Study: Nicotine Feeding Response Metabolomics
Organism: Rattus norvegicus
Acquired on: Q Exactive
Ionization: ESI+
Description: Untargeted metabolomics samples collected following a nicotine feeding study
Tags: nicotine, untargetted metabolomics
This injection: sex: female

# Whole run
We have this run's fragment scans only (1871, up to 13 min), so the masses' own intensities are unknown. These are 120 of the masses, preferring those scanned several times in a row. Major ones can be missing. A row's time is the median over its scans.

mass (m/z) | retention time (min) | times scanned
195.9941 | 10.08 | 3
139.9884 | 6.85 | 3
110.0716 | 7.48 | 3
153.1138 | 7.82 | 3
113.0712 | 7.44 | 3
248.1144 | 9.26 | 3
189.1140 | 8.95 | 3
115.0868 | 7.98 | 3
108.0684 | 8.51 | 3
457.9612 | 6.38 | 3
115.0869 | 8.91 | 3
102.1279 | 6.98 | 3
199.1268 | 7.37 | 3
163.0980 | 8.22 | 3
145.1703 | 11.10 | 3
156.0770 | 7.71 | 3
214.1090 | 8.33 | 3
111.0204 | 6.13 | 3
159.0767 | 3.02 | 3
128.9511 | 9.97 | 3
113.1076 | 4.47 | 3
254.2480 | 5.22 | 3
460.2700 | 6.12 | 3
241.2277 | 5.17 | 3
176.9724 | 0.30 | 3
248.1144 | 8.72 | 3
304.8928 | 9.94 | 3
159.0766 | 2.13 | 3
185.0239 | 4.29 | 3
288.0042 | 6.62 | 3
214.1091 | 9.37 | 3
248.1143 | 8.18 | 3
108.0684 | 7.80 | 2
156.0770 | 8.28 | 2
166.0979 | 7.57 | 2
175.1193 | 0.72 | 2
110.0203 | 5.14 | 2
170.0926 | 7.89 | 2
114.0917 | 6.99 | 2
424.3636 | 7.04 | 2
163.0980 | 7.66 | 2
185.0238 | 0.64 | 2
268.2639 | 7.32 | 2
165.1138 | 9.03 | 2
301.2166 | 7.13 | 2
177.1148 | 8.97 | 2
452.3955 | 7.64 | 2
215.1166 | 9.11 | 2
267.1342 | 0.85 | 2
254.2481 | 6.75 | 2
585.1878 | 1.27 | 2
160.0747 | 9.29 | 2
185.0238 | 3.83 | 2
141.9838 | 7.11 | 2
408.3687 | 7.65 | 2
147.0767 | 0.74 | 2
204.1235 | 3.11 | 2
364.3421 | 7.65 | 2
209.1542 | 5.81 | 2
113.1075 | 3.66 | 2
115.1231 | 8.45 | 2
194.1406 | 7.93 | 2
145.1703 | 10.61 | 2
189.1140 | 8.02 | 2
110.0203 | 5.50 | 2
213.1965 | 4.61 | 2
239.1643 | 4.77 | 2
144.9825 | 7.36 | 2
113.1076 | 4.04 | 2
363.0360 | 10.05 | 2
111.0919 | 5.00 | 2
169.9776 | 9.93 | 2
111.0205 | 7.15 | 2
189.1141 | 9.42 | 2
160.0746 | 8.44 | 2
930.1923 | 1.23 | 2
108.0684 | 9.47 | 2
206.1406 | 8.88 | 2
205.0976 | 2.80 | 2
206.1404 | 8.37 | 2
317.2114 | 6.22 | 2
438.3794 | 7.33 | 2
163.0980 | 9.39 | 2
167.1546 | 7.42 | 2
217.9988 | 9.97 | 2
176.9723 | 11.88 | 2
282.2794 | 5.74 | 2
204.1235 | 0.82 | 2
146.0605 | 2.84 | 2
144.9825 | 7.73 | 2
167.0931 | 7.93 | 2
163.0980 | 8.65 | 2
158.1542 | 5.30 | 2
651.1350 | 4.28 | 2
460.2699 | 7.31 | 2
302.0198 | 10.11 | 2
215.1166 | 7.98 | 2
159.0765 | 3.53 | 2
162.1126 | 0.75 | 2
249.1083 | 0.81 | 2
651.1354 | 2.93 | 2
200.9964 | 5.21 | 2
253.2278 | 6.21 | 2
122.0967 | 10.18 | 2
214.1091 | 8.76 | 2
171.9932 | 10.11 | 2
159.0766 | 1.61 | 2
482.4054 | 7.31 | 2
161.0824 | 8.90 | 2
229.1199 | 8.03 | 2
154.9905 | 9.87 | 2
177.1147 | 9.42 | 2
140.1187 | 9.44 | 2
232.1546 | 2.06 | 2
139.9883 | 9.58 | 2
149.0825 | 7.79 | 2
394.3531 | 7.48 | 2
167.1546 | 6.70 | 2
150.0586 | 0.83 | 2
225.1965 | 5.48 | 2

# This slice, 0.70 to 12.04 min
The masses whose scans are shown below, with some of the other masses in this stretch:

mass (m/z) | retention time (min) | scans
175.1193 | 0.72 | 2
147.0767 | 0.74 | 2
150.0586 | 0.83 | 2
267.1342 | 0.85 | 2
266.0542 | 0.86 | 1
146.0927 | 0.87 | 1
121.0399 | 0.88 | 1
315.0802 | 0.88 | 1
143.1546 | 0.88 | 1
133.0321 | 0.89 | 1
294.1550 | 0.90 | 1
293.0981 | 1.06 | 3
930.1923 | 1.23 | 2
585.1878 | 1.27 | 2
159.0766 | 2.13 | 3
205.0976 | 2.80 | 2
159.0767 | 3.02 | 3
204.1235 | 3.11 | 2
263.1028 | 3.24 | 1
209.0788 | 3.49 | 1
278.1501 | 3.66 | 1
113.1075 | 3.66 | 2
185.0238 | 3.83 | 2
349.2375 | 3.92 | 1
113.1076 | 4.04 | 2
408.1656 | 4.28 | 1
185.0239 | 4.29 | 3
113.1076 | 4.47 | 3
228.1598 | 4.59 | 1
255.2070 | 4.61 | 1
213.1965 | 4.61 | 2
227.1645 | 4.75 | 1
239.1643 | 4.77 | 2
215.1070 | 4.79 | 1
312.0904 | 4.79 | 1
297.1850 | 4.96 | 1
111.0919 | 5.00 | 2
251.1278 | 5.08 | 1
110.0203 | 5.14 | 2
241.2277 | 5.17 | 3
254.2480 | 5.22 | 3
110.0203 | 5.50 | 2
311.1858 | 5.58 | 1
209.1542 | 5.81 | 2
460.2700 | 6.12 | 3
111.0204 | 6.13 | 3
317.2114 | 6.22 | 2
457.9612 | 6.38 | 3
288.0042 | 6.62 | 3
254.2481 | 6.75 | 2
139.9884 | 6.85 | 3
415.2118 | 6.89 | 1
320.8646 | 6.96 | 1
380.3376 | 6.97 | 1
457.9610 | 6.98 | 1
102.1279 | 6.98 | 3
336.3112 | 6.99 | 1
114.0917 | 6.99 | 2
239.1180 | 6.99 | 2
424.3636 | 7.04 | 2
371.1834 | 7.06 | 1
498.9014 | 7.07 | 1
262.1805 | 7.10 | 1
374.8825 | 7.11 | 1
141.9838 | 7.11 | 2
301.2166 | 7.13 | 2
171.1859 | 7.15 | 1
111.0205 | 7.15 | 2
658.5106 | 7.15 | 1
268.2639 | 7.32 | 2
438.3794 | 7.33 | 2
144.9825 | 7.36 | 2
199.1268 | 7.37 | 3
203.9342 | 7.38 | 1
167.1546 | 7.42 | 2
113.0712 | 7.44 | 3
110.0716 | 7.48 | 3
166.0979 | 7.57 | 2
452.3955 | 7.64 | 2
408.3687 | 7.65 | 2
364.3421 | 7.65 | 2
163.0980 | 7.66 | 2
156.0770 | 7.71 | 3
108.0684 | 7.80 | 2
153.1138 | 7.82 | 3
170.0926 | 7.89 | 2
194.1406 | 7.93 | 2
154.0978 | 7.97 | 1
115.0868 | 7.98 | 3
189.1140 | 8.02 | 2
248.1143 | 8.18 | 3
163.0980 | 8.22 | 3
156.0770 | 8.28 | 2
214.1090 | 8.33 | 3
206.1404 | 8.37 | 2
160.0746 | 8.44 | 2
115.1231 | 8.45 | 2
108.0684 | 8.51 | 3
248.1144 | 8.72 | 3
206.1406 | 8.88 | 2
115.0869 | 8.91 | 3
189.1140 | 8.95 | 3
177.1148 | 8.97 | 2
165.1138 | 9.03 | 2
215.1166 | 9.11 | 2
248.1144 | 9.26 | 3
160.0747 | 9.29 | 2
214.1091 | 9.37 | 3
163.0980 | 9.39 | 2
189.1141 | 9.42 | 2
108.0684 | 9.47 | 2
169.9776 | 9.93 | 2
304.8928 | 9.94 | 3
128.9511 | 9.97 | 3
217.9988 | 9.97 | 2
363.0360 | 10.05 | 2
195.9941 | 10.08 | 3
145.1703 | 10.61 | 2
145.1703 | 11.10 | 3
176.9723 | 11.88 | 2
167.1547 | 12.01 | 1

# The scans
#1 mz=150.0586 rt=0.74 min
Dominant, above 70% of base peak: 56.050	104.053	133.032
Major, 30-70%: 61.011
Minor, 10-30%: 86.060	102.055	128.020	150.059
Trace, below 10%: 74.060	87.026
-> Neutral formula C5H11NO2S ([M+H]+); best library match Methionine, SMILES CSCCC(N)C(=O)O.
Peak assignments: 56.050 C3H6N+ (loss of C2H6O2S); 61.011 C2H5S+ (loss of C3H7NO2); 74.060 C3H8NO+ (loss of C2H4OS); 87.026 C4H7S+ (loss of CH5NO2); 102.055 C4H8NO2+ (loss of CH4S); 104.053 C4H10NS+ (loss of CH2O2); 133.032 C5H9O2S+ (loss of NH3); 150.059 precursor

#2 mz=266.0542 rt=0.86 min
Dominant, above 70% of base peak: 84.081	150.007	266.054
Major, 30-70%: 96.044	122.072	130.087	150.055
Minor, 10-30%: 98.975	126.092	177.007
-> Tentative composition C9H13KN3O4+. Another ion of the same compound would help confirm this.
Peak assignments: 84.081 C5H10N+; 96.044 C5H6NO+; 122.072 C6H8N3+; 126.092 C7H12NO+; 130.087 C6H12NO2+; 150.007 C4H5KN3O+; 150.055 C8H8NO2+; 177.007 C6H6KN2O2+ (loss of C3H7NO2); 266.054 precursor

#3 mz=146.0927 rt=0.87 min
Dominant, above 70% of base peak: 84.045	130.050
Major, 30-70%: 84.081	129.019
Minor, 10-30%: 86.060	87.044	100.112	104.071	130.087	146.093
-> Ion C5H12N3O2+, likely [M+H]+ of C5H11N3O2; structure open.

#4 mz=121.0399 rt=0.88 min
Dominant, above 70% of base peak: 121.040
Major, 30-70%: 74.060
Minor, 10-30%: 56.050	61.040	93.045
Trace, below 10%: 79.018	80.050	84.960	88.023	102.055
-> Tentative composition C6H5N2O+.

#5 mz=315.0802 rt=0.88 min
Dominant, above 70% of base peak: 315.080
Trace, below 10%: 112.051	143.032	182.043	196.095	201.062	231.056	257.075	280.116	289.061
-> The ion is C10H16N2NaO8+.
Peak assignments: 143.032 C4H8NaO4+; 182.043 C6H9NNaO4+; 196.095 C8H15NNaO3+; 201.062 C5H13O8+; 257.075 C8H14N2NaO6+ (loss of C2H2O2); 315.080 precursor

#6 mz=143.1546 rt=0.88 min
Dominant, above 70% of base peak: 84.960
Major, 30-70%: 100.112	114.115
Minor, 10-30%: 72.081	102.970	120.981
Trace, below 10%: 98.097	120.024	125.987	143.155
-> Ion C8H19N2+, likely [M+H]+ of C8H18N2; structure open. Some main peaks are unassigned, so the spectrum may be mixed.

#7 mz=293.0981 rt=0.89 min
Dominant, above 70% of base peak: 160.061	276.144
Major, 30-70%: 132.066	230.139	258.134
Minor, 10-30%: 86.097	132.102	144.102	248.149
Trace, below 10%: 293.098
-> Likely EDTA, O=C(O)CN(CCN(CC(=O)O)CC(=O)O)CC(=O)O (C10H16N2O8, [M+H]+). Some main peaks are unassigned, so the spectrum may be mixed.

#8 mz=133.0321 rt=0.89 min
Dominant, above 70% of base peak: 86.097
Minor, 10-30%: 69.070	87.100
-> Appears at about the same time as scan 1, and together they fit one molecule, C5H11NO2S, as [M+H]+ there and [M+H-NH3]+ here. Going by this scan only: Small ions: 69.070 C5H9+.

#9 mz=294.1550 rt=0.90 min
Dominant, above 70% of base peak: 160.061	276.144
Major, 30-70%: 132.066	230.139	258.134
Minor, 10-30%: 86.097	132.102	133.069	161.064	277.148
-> Ion C12H24NO7+, likely [M+H]+ of C12H23NO7; structure open.
Peak assignments: 86.097 C5H12N+; 132.066 C5H10NO3+; 132.102 C6H14NO2+; 160.061 C6H10NO4+; 230.139 C11H20NO4+ (loss of CH2O2 + H2O); 258.134 C12H20NO5+ (loss of 2 H2O); 276.144 C12H22NO6+ (loss of H2O)

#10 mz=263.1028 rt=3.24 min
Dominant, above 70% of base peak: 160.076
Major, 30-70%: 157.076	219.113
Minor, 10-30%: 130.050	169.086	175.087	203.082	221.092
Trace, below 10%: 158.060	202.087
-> Ion C13H15N2O4+, likely [M+H]+ of C13H14N2O4; structure open.
Peak assignments: 130.050 C5H8NO3+; 157.076 C10H9N2+; 158.060 C10H8NO+; 160.076 C10H10NO+; 169.086 C9H13O3+ (loss of C4H2N2O); 175.087 C10H11N2O+ (loss of C3H4O3); 202.087 C12H12NO2+ (loss of CH3NO2); 203.082 C11H11N2O2+ (loss of C2H4O2); 219.113 C12H15N2O2+ (loss of CO2); 221.092 C11H13N2O3+ (loss of C2H2O)
Possible structures for C13H14N2O4 [M+H]+ (probability): 0.05 O=C(O)CC(=O)NCCc1c[nH]c2ccc(O)cc12 (in silico); 0.05 2-acetamido-3-(5-hydroxy-1H-indol-3-yl)propanoic acid, CC(=O)NC(Cc1c[nH]c2ccc(O)cc12)C(=O)O; 0.90 other

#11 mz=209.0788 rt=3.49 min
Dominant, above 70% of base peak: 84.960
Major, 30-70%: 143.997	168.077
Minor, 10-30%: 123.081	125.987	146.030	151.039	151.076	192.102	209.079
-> The ion is C9H14NaO4+. Another ion of the same compound would help confirm this. Some main peaks are unassigned, so the spectrum may be mixed.

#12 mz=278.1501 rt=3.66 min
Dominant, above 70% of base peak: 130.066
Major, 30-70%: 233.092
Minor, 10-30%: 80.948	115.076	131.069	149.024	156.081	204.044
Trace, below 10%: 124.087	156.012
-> Ion C14H20N3O3+, likely [M+NH4]+ of C14H16N2O3; structure open.
Peak assignments: 115.076 C6H11O2+; 124.087 C6H10N3+; 130.066 C9H8N+; 149.024 C8H5O3+; 156.081 C11H10N+; 233.092 C12H13N2O3+ (loss of C2H7N)
Possible structures for C14H16N2O3 [M+NH4]+ (probability): 0.18 ethyl 2-[[2-(1H-indol-3-yl)acetyl]amino]acetate, CCOC(=O)CNC(=O)Cc1c[nH]c2ccccc12; 0.82 other

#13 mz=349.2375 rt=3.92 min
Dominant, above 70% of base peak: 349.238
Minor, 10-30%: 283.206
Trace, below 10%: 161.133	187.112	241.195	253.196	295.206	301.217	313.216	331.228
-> The ion is C21H33O4+.
Peak assignments: 161.133 C12H17+; 187.112 C13H15O+; 241.195 C18H25+; 253.196 C19H25+; 283.206 C20H27O+; 295.206 C21H27O+ (loss of 3 H2O); 301.217 C20H29O2+ (loss of CH4O2); 313.216 C21H29O2+ (loss of 2 H2O); 331.228 C21H31O3+ (loss of H2O); 349.238 precursor

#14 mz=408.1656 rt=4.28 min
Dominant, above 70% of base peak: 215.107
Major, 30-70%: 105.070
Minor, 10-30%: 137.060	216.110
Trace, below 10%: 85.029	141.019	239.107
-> Ion C20H26NO8+, likely [M+NH4]+ of C20H22O8; structure open.
Peak assignments: 85.029 C4H5O2+; 105.070 C8H9+; 137.060 C8H9O2+; 141.019 C6H5O4+; 215.107 C14H15O2+; 239.107 C16H15O2+
Possible structures for C20H22O8 [M+NH4]+ (probability): 0.24 O=C(O)C1OC(Oc2cc(O)cc(CCc3ccccc3)c2)C(O)C(O)C1O (in silico); 0.76 other

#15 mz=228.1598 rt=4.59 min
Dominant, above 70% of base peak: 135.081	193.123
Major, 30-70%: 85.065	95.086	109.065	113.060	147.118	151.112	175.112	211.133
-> The ion is C12H22NO3+.
Peak assignments: 85.065 C5H9O+; 95.086 C7H11+; 109.065 C7H9O+; 113.060 C6H9O2+; 135.081 C9H11O+; 147.118 C11H15+; 151.112 C10H15O+ (loss of C2H7NO2); 175.112 C12H15O+ (loss of 2 H2O + NH3); 193.123 C12H17O2+ (loss of H2O + NH3); 211.133 C12H19O3+ (loss of NH3)

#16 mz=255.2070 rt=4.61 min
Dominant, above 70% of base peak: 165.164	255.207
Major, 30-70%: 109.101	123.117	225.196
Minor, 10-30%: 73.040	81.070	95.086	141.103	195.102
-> Tentative composition C14H27N2O2+.
Peak assignments: 73.040 C2H5N2O+; 81.070 C6H9+; 95.086 C7H11+; 109.101 C8H13+; 123.117 C9H15+; 141.103 C7H13N2O+; 165.164 C12H21+ (loss of C2H6N2O2); 225.196 C13H25N2O+ (loss of CH2O); 255.207 precursor

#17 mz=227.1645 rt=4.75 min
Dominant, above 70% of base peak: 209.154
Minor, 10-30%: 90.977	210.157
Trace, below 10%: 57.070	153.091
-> The ion is C13H23O3+.
Peak assignments: 57.070 C4H9+; 153.091 C9H13O2+ (loss of C4H10O); 209.154 C13H21O2+ (loss of H2O)

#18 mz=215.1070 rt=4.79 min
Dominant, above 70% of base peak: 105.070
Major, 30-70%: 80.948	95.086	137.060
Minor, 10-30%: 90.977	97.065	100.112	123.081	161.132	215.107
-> Ion C14H15O2+, likely [M+H]+ of C14H14O2; structure open.
Peak assignments: 95.086 C7H11+; 97.065 C6H9O+; 105.070 C8H9+; 123.081 C8H11O+ (loss of C6H4O); 137.060 C8H9O2+ (loss of C6H6); 215.107 precursor
Possible structures for C14H14O2 [M+H]+ (probability): 0.10 Phenylethyl resorcinol, CC(c1ccccc1)c1ccc(O)cc1O; 0.90 other

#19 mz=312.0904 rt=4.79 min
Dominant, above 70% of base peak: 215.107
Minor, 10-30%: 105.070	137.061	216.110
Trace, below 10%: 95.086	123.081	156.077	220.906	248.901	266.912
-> Tentative composition C14H18NO5S+.
Peak assignments: 95.086 C7H11+; 105.070 C8H9+; 123.081 C8H11O+; 137.061 C8H9O2+; 215.107 C14H15O2+ (loss of H3NO3S)

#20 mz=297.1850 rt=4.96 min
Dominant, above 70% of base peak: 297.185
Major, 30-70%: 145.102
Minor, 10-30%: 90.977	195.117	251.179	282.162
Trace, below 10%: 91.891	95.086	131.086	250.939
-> Tentative composition C20H25O2+.
Peak assignments: 95.086 C7H11+; 131.086 C10H11+; 145.102 C11H13+; 195.117 C15H15+; 251.179 C19H23+ (loss of CH2O2); 282.162 C19H22O2+•; 297.185 precursor

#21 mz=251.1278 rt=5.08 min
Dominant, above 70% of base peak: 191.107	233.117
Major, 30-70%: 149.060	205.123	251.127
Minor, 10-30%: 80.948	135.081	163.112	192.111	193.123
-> Ion C14H19O4+, likely [M+H]+ of C14H18O4; structure open.
Peak assignments: 135.081 C9H11O+; 149.060 C9H9O2+; 163.112 C11H15O+ (loss of C3H4O3); 191.107 C12H15O2+ (loss of C2H4O2); 193.123 C12H17O2+ (loss of C2H2O2); 205.123 C13H17O2+ (loss of CH2O2); 233.117 C14H17O3+ (loss of H2O); 251.127 precursor

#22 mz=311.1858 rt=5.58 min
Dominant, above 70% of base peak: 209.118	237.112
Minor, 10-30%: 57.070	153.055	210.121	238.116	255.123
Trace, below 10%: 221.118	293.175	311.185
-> Tentative composition C17H27O5+.
Peak assignments: 57.070 C4H9+; 153.055 C8H9O3+; 209.118 C12H17O3+; 221.118 C13H17O3+ (loss of C4H10O2); 237.112 C13H17O4+ (loss of C4H10O); 255.123 C13H19O5+ (loss of C4H8); 293.175 C17H25O4+ (loss of H2O); 311.185 precursor

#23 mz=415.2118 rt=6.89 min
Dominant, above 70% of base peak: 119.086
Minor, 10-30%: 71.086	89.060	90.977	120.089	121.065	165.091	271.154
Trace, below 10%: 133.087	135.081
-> The ion is C24H31O6+.
Peak assignments: 71.086 C5H11+; 119.086 C9H11+; 121.065 C8H9O+; 135.081 C9H11O+; 165.091 C10H13O2+; 271.154 C14H23O5+

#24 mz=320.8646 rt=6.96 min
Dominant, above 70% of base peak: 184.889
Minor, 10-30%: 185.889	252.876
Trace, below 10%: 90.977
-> Likely inorganic or metal-containing ion.

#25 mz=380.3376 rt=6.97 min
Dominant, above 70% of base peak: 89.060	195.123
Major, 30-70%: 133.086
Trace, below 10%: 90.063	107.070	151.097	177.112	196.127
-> [M+NH4]+ of C20H42O5; a weak lead is 3,6,9,12-Tetraoxatetracosan-1-ol, CCCCCCCCCCCCOCCOCCOCCOCCO or something close to it.
Peak assignments: 107.070 C4H11O3+; 151.097 C6H15O4+; 195.123 C8H19O5+

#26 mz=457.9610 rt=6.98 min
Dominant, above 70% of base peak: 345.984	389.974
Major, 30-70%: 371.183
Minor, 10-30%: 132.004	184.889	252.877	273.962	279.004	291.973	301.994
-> Likely inorganic or metal-containing ion.

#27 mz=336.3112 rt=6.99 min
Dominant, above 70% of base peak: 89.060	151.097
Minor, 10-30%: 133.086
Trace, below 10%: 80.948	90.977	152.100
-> Likely Triethylene Glycol Monododecyl Ether, CCCCCCCCCCCCOCCOCCOCCO or a close isomer (C18H38O4, [M+NH4]+). Class: Organooxygen compounds.
Peak assignments: 151.097 C6H15O4+

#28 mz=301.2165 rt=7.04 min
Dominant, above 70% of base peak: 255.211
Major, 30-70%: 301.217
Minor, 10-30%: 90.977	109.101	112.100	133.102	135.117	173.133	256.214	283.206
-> Ion C20H29O2+, likely [M+H]+ of C20H28O2; structure open.
Peak assignments: 109.101 C8H13+; 133.102 C10H13+; 135.117 C10H15+; 173.133 C13H17+; 255.211 C19H27+ (loss of CH2O2); 283.206 C20H27O+ (loss of H2O); 301.217 precursor

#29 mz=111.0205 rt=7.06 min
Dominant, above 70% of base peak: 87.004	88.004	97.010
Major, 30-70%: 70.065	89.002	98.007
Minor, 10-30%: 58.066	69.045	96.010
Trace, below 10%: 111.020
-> No confident match or formula.

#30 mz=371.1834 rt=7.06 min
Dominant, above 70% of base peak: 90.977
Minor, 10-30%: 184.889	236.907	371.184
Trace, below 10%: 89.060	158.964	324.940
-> The ion is C20H28NaO5+. Another ion of the same compound would help confirm this. Some main peaks are unassigned, so the spectrum may be mixed.

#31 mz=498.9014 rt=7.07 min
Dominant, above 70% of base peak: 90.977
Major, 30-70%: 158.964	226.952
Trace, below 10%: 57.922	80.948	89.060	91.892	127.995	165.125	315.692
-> Likely salt cluster ion.

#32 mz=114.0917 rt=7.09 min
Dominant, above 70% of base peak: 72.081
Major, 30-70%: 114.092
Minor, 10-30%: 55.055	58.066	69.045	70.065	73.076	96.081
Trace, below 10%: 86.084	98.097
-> Ion C6H12NO+, likely [M+H]+ of C6H11NO; structure open.
Peak assignments: 55.055 C4H7+ (loss of C2H5NO); 58.066 C3H8N+ (loss of C3H4O); 70.065 C4H8N+ (loss of C2H4O); 72.081 C4H10N+ (loss of C2H2O); 96.081 C6H10N+ (loss of H2O); 114.092 precursor
Possible structures for C6H11NO [M+H]+ (probability): 0.47 Caprolactam, OC1=NCCCCC1; 0.06 3-iminohexan-2-one, CCCC(=N)C(C)=O; 0.47 other

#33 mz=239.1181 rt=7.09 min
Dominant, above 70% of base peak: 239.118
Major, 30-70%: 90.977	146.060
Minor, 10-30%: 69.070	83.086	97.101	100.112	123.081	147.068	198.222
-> Tentative composition C15H15N2O+. This spectrum alone may not be enough to confirm it.

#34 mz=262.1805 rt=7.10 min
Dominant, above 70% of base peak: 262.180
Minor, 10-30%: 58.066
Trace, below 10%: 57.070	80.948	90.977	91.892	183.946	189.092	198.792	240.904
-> The ion is C16H24NO2+. A better scan would help confirm this.

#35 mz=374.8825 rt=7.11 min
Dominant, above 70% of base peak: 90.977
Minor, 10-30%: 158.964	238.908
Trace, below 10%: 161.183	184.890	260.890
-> Likely inorganic or metal-containing ion.

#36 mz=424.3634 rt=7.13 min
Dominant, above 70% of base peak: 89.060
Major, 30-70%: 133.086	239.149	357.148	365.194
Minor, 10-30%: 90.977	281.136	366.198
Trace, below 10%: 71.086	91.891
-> Likely Laureth-5, CCCCCCCCCCCCOCCOCCOCCOCCOCCO or a close isomer (C22H46O6, [M+NH4]+). Class: Organooxygen compounds.
Peak assignments: 71.086 C5H11+; 239.149 C10H23O6+
Possible structures for C22H46O6 [M+NH4]+ (probability): 0.24 Laureth-5, CCCCCCCCCCCCOCCOCCOCCOCCOCCO; 0.14 CCCCCCCCCCC(C)OCCOCCOCCOCCOCCO; 0.11 CCCCCCCCCC(CC)OCCOCCOCCOCCOCCO; 0.51 other

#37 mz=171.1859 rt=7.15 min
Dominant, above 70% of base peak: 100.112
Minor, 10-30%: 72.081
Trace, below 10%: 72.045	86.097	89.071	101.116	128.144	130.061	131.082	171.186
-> Ion C10H23N2+, likely [M+H]+ of C10H22N2; structure open.
Peak assignments: 72.081 C4H10N+ (loss of C6H13N); 86.097 C5H12N+ (loss of C5H11N); 100.112 C6H14N+ (loss of C4H9N); 128.144 C8H18N+ (loss of C2H5N); 171.186 precursor

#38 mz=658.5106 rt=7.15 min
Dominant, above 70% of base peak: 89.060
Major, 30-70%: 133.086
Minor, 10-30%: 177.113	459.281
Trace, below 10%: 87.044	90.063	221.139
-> Ion C33H72NO11+, likely [M+NH4]+ of C33H68O11; structure open.
Peak assignments: 87.044 C4H7O2+; 89.060 C4H9O2+; 133.086 C6H13O3+; 177.113 C8H17O4+; 221.139 C10H21O5+; 459.281 C20H43O11+
Possible structures for C33H68O11 [M+NH4]+ (probability): 0.23 C13-Alcohol-10-ethoxylate, CCCCCCCCCCCCCOCCOCCOCCOCCOCCOCCOCCOCCOCCOCCO; 0.20 CCCCCCCCCCCC(C)OCCOCCOCCOCCOCCOCCOCCOCCOCCOCCO; 0.05 CC(C)CCCCCCCCCCOCCOCCOCCOCCOCCOCCOCCOCCOCCOCCO; 0.52 other

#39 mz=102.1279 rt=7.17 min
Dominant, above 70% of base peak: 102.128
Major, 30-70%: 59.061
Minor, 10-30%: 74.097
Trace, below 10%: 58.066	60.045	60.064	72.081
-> The ion is C6H16N+.

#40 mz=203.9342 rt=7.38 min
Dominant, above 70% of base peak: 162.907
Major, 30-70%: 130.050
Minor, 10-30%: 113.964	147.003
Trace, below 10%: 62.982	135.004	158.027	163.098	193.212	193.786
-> Likely inorganic or metal-containing ion.

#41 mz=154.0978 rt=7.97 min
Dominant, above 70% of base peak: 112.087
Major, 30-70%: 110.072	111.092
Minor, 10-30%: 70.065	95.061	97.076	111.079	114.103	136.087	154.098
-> The ion is C7H12N3O+.
Peak assignments: 70.065 C4H8N+ (loss of C3H4N2O); 95.061 C5H7N2+ (loss of C2H5NO); 97.076 C5H9N2+ (loss of C2H3NO); 110.072 C5H8N3+ (loss of C2H4O); 111.092 C6H11N2+ (loss of HNCO); 112.087 C5H10N3+ (loss of C2H2O); 136.087 C7H10N3+ (loss of H2O); 154.098 precursor

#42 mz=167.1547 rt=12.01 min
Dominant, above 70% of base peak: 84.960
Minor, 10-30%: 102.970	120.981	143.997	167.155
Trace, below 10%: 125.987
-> Tentative composition C10H19N2+. This spectrum alone may not be enough to confirm it. Some main peaks are unassigned, so the spectrum may be mixed.

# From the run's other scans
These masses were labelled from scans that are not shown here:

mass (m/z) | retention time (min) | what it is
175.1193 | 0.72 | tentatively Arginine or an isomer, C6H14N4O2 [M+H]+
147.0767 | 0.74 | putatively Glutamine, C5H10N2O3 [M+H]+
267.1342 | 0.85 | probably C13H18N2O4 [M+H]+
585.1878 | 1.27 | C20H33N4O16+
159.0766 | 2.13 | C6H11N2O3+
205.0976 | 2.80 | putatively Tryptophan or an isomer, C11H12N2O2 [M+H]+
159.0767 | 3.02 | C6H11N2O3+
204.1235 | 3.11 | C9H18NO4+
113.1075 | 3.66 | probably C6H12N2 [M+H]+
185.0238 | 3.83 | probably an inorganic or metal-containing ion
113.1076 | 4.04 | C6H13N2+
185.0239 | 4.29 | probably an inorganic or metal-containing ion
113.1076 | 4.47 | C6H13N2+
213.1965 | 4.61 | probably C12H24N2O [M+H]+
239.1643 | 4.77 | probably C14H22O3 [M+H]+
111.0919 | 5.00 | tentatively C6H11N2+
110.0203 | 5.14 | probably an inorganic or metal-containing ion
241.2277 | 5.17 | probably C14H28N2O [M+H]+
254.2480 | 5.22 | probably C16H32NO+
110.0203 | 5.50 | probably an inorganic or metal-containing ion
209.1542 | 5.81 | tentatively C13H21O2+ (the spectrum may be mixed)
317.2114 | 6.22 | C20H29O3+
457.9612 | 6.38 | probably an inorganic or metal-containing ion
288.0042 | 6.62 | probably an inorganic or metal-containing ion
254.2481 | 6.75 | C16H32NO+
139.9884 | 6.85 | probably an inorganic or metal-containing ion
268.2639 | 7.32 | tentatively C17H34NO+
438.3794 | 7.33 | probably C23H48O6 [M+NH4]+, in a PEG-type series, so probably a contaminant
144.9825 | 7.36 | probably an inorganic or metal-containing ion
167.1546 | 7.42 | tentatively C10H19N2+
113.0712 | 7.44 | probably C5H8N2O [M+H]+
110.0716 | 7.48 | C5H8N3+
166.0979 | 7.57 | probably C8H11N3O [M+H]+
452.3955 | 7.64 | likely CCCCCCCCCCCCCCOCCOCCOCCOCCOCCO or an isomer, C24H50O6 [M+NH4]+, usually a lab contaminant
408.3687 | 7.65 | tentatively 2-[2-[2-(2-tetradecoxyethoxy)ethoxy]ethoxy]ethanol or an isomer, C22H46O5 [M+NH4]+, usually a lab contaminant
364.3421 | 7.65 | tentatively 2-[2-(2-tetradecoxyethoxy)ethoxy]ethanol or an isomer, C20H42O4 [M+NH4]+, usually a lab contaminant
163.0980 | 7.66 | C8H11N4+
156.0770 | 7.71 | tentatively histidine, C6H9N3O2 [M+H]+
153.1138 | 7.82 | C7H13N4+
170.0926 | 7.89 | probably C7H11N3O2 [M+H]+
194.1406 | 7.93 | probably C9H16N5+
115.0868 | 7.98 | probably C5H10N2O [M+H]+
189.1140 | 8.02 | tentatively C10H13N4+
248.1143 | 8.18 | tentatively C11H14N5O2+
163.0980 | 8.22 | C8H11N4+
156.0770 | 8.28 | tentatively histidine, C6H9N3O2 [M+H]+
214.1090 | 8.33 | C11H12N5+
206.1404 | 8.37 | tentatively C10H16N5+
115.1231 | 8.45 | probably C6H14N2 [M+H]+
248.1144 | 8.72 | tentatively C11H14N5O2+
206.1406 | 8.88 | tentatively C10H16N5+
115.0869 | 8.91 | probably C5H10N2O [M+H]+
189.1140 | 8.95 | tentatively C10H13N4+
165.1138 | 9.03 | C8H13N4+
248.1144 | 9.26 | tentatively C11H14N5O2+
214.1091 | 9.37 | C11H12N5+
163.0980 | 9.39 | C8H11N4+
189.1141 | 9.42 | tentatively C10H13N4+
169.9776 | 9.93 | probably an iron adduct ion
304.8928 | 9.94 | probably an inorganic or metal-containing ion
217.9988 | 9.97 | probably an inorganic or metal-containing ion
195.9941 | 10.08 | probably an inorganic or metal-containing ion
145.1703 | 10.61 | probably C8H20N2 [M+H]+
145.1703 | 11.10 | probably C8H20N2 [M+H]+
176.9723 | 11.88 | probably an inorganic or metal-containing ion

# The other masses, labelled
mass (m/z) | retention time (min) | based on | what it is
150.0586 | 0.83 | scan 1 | putatively Methionine, C5H11NO2S [M+H]+
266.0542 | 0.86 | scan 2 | tentatively C9H13KN3O4+
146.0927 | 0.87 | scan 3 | probably C5H11N3O2 [M+H]+
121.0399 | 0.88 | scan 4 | tentatively C6H5N2O+
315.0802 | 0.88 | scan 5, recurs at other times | C10H16N2NaO8+ (perhaps background, or a peak's tail)
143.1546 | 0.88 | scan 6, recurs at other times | probably C8H18N2 [M+H]+ (the spectrum may be mixed) (perhaps background, or a peak's tail)
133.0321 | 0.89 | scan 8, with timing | probably [M+H-NH3]+ of the molecule that gives 150.0586 (putatively Methionine)
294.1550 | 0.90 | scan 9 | probably C12H23NO7 [M+H]+
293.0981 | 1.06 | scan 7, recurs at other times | likely EDTA, C10H16N2O8 [M+H]+ (the spectrum may be mixed), usually a lab contaminant (perhaps background, or a peak's tail)
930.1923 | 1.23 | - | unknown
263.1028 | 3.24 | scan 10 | probably C13H14N2O4 [M+H]+
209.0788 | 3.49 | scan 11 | probably C9H14NaO4+ (the spectrum may be mixed)
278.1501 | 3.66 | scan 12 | probably C14H16N2O3 [M+NH4]+
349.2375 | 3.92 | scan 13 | C21H33O4+
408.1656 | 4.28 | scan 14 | probably C20H22O8 [M+NH4]+
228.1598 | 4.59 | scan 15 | C12H22NO3+
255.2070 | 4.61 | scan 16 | tentatively C14H27N2O2+
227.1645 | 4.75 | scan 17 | C13H23O3+
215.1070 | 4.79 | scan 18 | probably C14H14O2 [M+H]+
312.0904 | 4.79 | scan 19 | tentatively C14H18NO5S+
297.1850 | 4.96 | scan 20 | tentatively C20H25O2+
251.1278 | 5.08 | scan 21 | probably C14H18O4 [M+H]+
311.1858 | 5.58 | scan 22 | tentatively C17H27O5+
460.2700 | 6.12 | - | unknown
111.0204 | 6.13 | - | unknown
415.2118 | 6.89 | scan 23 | C24H31O6+
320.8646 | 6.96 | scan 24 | probably an inorganic or metal-containing ion
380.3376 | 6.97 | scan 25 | tentatively 3,6,9,12-Tetraoxatetracosan-1-ol or an isomer, C20H42O5 [M+NH4]+, usually a lab contaminant
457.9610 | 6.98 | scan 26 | probably an inorganic or metal-containing ion
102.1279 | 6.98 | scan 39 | probably C6H16N+
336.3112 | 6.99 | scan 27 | likely Triethylene Glycol Monododecyl Ether or an isomer, C18H38O4 [M+NH4]+, usually a lab contaminant
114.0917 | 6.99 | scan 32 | probably C6H11NO [M+H]+
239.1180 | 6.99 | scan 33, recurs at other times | tentatively C15H15N2O+ (perhaps background, or a peak's tail)
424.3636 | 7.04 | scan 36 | likely Laureth-5 or an isomer, C22H46O6 [M+NH4]+, usually a lab contaminant
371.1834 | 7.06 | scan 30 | probably C20H28NaO5+ (the spectrum may be mixed)
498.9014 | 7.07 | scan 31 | probably a salt cluster ion
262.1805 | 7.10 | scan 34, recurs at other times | probably C16H24NO2+ (perhaps background, or a peak's tail)
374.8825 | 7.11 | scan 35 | probably an inorganic or metal-containing ion
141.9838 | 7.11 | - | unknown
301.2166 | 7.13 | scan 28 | probably C20H28O2 [M+H]+
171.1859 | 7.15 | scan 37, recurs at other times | probably C10H22N2 [M+H]+ (perhaps background, or a peak's tail)
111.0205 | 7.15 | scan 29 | unknown
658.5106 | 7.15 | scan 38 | probably C33H68O11 [M+NH4]+
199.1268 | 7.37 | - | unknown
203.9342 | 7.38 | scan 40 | probably an inorganic or metal-containing ion
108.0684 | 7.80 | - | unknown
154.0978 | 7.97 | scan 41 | C7H12N3O+
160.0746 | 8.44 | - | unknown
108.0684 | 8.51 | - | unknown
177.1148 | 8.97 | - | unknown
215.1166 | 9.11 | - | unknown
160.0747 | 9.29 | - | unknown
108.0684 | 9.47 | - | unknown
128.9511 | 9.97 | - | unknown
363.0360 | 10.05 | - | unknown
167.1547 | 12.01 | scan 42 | tentatively C10H19N2+ (the spectrum may be mixed)

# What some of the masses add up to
- At 0.83 min, 2 masses probably come from one molecule, putatively Methionine (C5H11NO2S): 150.0586 [M+H]+ and 133.0321 [M+H-NH3]+.